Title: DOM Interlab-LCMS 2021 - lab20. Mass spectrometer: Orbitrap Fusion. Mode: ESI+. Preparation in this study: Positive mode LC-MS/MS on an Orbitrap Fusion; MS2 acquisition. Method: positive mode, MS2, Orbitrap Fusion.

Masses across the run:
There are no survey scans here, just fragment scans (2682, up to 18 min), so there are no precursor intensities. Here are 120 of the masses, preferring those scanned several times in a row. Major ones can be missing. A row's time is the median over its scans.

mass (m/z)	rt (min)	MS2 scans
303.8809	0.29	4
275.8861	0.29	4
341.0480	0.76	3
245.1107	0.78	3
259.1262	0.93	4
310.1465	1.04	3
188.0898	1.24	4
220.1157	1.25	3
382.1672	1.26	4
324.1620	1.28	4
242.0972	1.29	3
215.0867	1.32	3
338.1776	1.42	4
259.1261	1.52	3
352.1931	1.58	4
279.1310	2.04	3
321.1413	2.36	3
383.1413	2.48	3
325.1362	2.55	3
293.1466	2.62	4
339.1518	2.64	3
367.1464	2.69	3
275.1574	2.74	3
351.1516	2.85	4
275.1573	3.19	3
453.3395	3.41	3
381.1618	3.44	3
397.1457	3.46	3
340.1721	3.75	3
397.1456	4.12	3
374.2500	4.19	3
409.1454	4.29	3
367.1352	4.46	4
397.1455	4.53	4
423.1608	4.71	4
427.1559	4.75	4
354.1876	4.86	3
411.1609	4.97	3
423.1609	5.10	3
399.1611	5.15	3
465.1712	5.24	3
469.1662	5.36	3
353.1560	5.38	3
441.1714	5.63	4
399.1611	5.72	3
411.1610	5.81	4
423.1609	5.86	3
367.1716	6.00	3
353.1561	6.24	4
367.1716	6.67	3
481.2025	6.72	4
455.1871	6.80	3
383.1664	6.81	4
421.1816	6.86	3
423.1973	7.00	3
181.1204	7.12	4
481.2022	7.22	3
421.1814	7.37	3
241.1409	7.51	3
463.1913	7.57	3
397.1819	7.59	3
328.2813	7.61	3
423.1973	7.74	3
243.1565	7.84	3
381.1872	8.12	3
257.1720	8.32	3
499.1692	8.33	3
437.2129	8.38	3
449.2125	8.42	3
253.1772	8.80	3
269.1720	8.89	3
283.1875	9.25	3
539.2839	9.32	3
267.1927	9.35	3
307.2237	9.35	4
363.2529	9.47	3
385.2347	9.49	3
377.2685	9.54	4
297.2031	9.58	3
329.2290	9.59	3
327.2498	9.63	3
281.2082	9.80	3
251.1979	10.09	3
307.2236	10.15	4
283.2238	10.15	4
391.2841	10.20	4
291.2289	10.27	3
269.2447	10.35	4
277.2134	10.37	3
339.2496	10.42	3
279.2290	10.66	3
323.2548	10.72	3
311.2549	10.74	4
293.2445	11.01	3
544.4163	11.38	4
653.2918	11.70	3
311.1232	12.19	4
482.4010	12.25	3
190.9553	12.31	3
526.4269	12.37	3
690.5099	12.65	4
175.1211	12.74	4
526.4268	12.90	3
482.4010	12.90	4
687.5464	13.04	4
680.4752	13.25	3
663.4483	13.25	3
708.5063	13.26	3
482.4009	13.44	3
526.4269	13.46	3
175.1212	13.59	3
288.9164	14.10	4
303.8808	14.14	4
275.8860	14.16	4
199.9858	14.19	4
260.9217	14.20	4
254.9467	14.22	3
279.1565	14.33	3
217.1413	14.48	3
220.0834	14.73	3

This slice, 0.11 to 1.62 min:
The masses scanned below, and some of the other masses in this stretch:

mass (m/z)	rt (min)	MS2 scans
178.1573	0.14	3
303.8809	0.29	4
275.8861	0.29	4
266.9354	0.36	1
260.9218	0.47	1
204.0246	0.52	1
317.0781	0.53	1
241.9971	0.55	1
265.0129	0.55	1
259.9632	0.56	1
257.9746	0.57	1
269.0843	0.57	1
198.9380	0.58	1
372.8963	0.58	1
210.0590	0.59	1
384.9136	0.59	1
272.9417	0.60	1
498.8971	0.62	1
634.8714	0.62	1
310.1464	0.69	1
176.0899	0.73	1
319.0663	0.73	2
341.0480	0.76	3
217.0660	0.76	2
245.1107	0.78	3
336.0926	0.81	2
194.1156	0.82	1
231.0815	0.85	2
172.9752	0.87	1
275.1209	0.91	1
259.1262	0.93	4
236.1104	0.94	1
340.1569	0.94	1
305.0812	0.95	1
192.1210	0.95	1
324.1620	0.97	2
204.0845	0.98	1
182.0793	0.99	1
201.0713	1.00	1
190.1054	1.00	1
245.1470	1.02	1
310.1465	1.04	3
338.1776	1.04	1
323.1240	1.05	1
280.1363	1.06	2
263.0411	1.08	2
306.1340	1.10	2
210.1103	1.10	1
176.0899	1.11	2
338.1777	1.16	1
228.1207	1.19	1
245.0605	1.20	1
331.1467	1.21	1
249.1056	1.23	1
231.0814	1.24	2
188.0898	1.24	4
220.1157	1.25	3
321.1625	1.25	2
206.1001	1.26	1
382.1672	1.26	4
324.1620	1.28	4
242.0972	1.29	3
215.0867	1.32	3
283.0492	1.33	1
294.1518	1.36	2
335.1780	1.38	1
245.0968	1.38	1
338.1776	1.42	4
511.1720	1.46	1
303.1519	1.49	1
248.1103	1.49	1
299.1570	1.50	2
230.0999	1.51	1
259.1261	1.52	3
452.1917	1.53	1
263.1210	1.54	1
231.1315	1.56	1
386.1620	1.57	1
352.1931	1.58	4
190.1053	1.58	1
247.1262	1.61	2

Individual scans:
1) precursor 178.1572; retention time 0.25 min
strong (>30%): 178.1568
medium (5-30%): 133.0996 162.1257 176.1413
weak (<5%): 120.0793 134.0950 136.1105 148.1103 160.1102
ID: Fragments: 162.1257 C11H16N+, 133.0996 C10H13+, 120.0793 C8H10N+. Likely formula C12H19N ([M+H]+, ion C12H20N+). Likely class: Benzene and substituted derivatives.
Structure candidates for C12H19N [M+H]+, most likely first:
2,6-Diisopropylaniline, CC(C)c1cccc(C(C)C)c1N: 0.31
not listed: 0.69

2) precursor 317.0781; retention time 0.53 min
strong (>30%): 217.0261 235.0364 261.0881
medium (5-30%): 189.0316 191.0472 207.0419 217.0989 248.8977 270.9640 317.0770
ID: Formula candidates: C20H13O4+ 0.80.

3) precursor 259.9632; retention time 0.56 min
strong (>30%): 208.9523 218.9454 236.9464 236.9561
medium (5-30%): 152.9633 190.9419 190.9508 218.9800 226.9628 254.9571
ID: Likely inorganic or metal-containing ion.

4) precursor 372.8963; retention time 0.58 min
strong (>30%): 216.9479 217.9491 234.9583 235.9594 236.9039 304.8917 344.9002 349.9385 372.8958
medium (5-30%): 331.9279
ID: Likely inorganic or metal-containing ion.

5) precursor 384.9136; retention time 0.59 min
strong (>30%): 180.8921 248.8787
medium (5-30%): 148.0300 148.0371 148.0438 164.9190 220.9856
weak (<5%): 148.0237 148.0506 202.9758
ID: Likely inorganic or metal-containing ion.

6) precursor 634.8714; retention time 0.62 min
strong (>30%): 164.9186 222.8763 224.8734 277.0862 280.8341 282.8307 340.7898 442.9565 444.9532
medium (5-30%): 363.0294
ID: Likely salt cluster ion.

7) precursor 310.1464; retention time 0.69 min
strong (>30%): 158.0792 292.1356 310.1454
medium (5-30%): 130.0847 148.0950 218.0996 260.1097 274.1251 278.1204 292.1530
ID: Assigned product ions: 292.1356 C12H22NO7+, 278.1204 C11H20NO7+, 218.0996 C9H16NO5+, 158.0792 C7H12NO3+, 148.0950 C6H14NO3+, 130.0847 C6H12NO2+. Ion formula C12H24NO8+; adduct and structure open.

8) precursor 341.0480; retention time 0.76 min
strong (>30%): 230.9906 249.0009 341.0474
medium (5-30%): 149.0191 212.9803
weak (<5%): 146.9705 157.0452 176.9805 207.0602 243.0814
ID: Peaks explained: 249.0009 C6H10NaO7S+, 157.0452 C5H10NaO4+, 146.9705 C2H4NaO4S+. [M+Na]+ of C9H18O10S; a weak lead is O=S(=O)(O)CC1OC(OCC(O)CO)C(O)C(O)C1O or something close to it.
Structure candidates for C9H18O10S [M+Na]+, most likely first:
O=S(=O)(O)CC1OC(OCC(O)CO)C(O)C(O)C1O: 0.42
O=S(=O)(O)CC1OC(OC(CO)CO)C(O)C(O)C1O: 0.31
not listed: 0.27

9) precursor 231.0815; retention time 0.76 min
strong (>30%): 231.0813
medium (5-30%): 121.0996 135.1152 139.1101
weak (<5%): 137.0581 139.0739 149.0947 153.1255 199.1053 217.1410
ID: Ion formula probably C8H16NaO6+. This spectrum alone may not be enough to confirm it.

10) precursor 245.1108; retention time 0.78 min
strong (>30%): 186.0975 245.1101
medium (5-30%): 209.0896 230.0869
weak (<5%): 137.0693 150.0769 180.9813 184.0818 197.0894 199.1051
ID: Mass differences fit 2 H2O to 209.0896, CH2O2 to 199.1051. [M+H]+ of C10H16N2O5, probably Palythine, COC1=C(NCC(=O)O)CC(O)(CO)CC1=N.
Structure candidates for C10H16N2O5 [M+H]+, most likely first:
Palythine, COC1=C(NCC(=O)O)CC(O)(CO)CC1=N: 0.78
not listed: 0.22

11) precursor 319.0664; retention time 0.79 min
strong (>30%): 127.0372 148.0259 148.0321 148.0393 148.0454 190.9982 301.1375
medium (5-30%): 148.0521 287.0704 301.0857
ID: Elutes with scan 8, and the two masses fit one molecule, C9H18O10S, as [M+Na]+ there and [M+H]+ here. [M+H]+ of C9H18O10S; probably O=S(=O)(O)CC1OC(OCC(O)CO)C(O)C(O)C1O or a near isomer.

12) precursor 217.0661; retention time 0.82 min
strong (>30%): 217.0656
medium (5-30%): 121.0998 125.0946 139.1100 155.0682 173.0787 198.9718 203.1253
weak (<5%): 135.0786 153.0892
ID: Ion formula probably C7H14NaO6+. This spectrum alone may not be enough to confirm it.

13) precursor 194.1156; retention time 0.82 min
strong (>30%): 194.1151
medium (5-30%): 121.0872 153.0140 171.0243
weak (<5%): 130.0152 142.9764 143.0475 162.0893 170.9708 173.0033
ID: Mass differences fit CH4O to 162.0893. Likely formula C11H15NO2 ([M+H]+, ion C11H16NO2+).

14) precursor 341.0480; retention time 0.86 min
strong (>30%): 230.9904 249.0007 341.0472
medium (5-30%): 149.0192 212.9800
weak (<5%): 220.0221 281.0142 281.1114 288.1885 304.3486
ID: Appears at about the same time as scan 11, and the two masses fit one molecule, C9H18O10S, as [M+H]+ there and [M+Na]+ here. [M+Na]+ of C9H18O10S; a weak lead is O=S(=O)(O)CC1OC(OCC(O)CO)C(O)C(O)C1O or something close to it.
Structure candidates for C9H18O10S [M+Na]+, most likely first:
O=S(=O)(O)CC1OC(OCC(O)CO)C(O)C(O)C1O: 0.42
O=S(=O)(O)CC1OC(OC(CO)CO)C(O)C(O)C1O: 0.31
not listed: 0.27

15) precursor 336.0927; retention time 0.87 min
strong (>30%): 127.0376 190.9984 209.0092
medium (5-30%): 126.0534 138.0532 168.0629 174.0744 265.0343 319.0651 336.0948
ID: Appears at about the same time as scan 11, and the two masses fit one molecule, C9H18O10S, as [M+H]+ there and [M+NH4]+ here. The ion is then C9H22NO10S+.

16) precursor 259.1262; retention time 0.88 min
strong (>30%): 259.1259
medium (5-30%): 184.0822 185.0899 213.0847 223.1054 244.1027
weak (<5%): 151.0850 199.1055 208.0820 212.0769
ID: Likely formula C11H18N2O5 ([M+H]+, ion C11H19N2O5+).
Structure candidates for C11H18N2O5 [M+H]+, most likely first:
aplysiapalythine C, CN=C1CC(O)(CO)CC(NCC(=O)O)=C1OC: 0.29
COC1=C(NC=C(O)CO)CC(O)(CO)CC1=N (in silico): 0.06
not listed: 0.65

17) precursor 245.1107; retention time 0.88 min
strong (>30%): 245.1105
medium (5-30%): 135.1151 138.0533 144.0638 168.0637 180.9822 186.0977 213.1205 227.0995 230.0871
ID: Mass differences fit H2O to 227.0995. Likely formula C10H16N2O5 ([M+H]+, ion C10H17N2O5+).
Structure candidates for C10H16N2O5 [M+H]+, most likely first:
Palythine, COC1=C(N)CC(O)(CO)CC1=NCC(=O)O: 0.37
not listed: 0.63

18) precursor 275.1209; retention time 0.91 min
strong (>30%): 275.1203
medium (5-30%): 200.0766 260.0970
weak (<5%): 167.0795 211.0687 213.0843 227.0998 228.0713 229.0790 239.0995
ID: Fragment formulas: 229.0790 C9H13N2O5+, 227.0998 C10H15N2O4+. Likely formula C11H18N2O6 ([M+H]+, ion C11H19N2O6+).

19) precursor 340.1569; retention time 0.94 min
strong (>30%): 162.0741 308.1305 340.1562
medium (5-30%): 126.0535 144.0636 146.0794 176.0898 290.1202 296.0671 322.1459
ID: Peaks explained: 308.1305 C12H22NO8+, 162.0741 C6H12NO4+. Ion formula C13H26NO9+; adduct and structure open.

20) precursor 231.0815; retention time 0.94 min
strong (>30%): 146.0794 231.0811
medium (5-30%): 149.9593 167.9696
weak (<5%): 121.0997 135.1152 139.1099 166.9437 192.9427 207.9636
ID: Ion formula probably C8H16NaO6+. This spectrum alone may not be enough to confirm it.

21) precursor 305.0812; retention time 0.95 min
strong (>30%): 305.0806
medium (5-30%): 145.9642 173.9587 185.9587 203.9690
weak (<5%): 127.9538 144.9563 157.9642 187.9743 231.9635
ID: No annotation.

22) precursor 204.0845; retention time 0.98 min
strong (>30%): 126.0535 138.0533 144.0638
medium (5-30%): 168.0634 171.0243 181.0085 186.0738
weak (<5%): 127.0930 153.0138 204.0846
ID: Ion formula C8H14NO5+; adduct and structure open. Possibly formed in the source.

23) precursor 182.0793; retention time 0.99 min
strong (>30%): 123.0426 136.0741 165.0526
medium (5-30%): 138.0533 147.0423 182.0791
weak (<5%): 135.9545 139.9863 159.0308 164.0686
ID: Ion formula C9H12NO3+; adduct and structure open.

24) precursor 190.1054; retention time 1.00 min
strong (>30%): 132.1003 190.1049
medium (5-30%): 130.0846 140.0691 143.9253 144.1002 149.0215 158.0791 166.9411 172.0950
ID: Fragment formulas: 144.1002 C7H14NO2+, 132.1003 C6H14NO2+, 130.0846 C6H12NO2+. Ion formula C8H16NO4+; adduct and structure open.

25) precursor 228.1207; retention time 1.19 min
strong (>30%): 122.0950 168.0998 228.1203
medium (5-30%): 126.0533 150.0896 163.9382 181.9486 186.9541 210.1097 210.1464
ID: Mass differences fit H2O to 210.1097, C2H4O2 to 168.0998. Peaks explained: 168.0998 C9H14NO2+, 150.0896 C9H12NO+, 126.0533 C6H8NO2+, 122.0950 C8H12N+. Likely formula C11H17NO4 ([M+H]+, ion C11H18NO4+).

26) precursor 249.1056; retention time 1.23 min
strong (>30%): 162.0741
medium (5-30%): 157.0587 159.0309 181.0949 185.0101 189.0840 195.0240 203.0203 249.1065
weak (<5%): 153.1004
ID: Likely formula C9H16N2O6 ([M+H]+, ion C9H17N2O6+).

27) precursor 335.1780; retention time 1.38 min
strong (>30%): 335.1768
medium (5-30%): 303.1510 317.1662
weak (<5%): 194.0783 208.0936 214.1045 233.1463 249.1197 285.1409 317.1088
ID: Mass differences fit H2O to 317.1662, CH4O to 303.1510.

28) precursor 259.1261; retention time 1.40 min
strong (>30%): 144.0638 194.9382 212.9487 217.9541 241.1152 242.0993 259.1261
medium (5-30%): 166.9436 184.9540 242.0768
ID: Mass differences fit NH3 to 242.0993, H2O to 241.1152. Likely formula C11H18N2O5 ([M+H]+, ion C11H19N2O5+).

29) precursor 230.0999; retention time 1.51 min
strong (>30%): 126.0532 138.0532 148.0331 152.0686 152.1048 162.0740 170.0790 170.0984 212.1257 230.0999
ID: Mass differences fit C2H4O2 to 170.0790. Ion formula probably C10H16NO5+.

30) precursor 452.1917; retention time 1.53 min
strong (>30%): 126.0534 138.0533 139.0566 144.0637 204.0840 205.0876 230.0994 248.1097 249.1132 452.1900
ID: Mass differences fit C8H13NO5 to 249.1132. Ion formula probably C20H30N5O5S+.

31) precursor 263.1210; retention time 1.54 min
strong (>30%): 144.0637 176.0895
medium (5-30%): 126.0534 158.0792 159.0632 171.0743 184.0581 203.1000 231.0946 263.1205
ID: Likely formula C10H18N2O6 ([M+H]+, ion C10H19N2O6+).
Structure candidates for C10H18N2O6 [M+H]+, most likely first:
COC(=O)CCC(NC(=O)C(N)CO)C(=O)OC (in silico): 0.16
not listed: 0.84

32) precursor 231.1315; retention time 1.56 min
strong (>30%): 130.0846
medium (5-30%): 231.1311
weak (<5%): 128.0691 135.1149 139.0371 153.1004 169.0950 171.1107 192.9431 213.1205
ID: Ion formula C10H19N2O4+; adduct and structure open.

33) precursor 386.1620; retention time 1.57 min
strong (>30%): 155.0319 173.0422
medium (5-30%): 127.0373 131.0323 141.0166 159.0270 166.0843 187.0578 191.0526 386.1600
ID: Fragments: 191.0526 C7H11O6+, 173.0422 C7H9O5+, 155.0319 C7H7O4+, 127.0373 C6H7O3+. Likely formula C14H24O11 ([M+NH4]+, ion C14H28NO11+).

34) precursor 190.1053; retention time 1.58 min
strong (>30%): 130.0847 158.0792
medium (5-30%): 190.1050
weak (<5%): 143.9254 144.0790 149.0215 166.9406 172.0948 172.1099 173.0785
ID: Ion formula C8H16NO4+; adduct and structure open.

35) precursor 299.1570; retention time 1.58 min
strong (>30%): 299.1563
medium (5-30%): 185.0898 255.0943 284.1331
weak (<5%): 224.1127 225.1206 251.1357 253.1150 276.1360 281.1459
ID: Likely formula C14H22N2O5 ([M+H]+, ion C14H23N2O5+).

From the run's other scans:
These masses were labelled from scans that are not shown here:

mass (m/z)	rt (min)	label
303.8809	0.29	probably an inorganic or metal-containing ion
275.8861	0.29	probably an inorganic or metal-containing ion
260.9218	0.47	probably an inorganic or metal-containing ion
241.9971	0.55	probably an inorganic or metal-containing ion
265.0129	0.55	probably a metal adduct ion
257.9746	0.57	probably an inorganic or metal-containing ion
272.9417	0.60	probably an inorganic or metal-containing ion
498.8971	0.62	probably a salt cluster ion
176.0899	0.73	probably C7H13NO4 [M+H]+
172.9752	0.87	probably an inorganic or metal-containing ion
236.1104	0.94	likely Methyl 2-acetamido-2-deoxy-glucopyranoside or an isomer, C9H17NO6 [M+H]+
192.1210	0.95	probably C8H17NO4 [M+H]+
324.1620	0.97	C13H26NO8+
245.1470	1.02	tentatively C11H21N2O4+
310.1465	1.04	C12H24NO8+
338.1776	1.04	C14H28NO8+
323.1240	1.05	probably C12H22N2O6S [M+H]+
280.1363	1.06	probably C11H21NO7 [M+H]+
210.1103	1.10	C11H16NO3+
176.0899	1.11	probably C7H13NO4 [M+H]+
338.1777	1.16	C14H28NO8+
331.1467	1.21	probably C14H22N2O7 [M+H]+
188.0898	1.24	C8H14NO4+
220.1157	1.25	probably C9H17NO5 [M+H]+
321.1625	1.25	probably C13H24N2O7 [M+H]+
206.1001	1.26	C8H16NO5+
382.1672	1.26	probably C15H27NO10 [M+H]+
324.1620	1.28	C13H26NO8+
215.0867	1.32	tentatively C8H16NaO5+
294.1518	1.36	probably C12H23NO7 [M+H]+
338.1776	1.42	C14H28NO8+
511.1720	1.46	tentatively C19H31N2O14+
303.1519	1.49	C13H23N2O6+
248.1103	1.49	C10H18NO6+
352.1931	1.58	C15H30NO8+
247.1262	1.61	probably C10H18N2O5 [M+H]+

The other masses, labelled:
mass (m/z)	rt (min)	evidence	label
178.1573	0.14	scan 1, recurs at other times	probably C12H19N [M+H]+ (perhaps background, or a peak's tail)
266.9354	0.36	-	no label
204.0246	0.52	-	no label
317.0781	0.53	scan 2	no label
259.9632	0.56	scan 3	probably an inorganic or metal-containing ion
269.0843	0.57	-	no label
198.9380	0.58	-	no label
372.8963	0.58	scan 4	probably an inorganic or metal-containing ion
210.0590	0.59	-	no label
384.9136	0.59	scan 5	probably an inorganic or metal-containing ion
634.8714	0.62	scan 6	probably a salt cluster ion
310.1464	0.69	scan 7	C12H24NO8+
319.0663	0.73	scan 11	likely O=S(=O)(O)CC1OC(OCC(O)CO)C(O)C(O)C1O or an isomer, C9H18O10S [M+H]+
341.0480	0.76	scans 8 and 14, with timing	probably [M+Na]+ of the molecule that gives 319.0663 (likely O=S(=O)(O)CC1OC(OCC(O)CO)C(O)C(O)C1O or an isomer)
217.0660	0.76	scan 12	tentatively C7H14NaO6+
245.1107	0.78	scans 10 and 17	likely Palythine, C10H16N2O5 [M+H]+
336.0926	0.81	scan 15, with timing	probably [M+NH4]+ of the molecule that gives 319.0663 (likely O=S(=O)(O)CC1OC(OCC(O)CO)C(O)C(O)C1O or an isomer)
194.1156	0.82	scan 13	probably C11H15NO2 [M+H]+
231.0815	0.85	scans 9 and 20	tentatively C8H16NaO6+
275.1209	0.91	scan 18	probably C11H18N2O6 [M+H]+
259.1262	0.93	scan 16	probably C11H18N2O5 [M+H]+
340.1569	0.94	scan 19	C13H26NO9+
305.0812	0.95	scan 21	no label
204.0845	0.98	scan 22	C8H14NO5+
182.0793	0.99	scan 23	C9H12NO3+
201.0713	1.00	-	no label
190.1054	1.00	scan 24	C8H16NO4+
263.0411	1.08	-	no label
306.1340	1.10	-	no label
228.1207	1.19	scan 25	probably C11H17NO4 [M+H]+
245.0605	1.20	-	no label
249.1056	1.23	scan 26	probably C9H16N2O6 [M+H]+
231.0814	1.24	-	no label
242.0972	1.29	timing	probably [M+Na]+ of the molecule that gives 220.1157 (C9H17NO5)
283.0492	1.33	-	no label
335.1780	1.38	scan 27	no label
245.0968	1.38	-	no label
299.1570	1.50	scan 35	probably C14H22N2O5 [M+H]+
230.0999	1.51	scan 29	tentatively C10H16NO5+
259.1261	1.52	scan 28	probably C11H18N2O5 [M+H]+
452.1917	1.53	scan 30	tentatively C20H30N5O5S+
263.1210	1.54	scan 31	probably C10H18N2O6 [M+H]+
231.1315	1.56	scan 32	C10H19N2O4+
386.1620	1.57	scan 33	probably C14H24O11 [M+NH4]+
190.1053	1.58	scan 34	C8H16NO4+

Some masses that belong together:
- At 0.73 min, 3 masses probably come from one molecule, likely O=S(=O)(O)CC1OC(OCC(O)CO)C(O)C(O)C1O or an isomer (C9H18O10S): 319.0663 [M+H]+, 341.0480 [M+Na]+ and 336.0926 [M+NH4]+.
- At 1.25 min, 2 masses probably come from one molecule, C9H17NO5: 220.1157 [M+H]+ and 242.0972 [M+Na]+.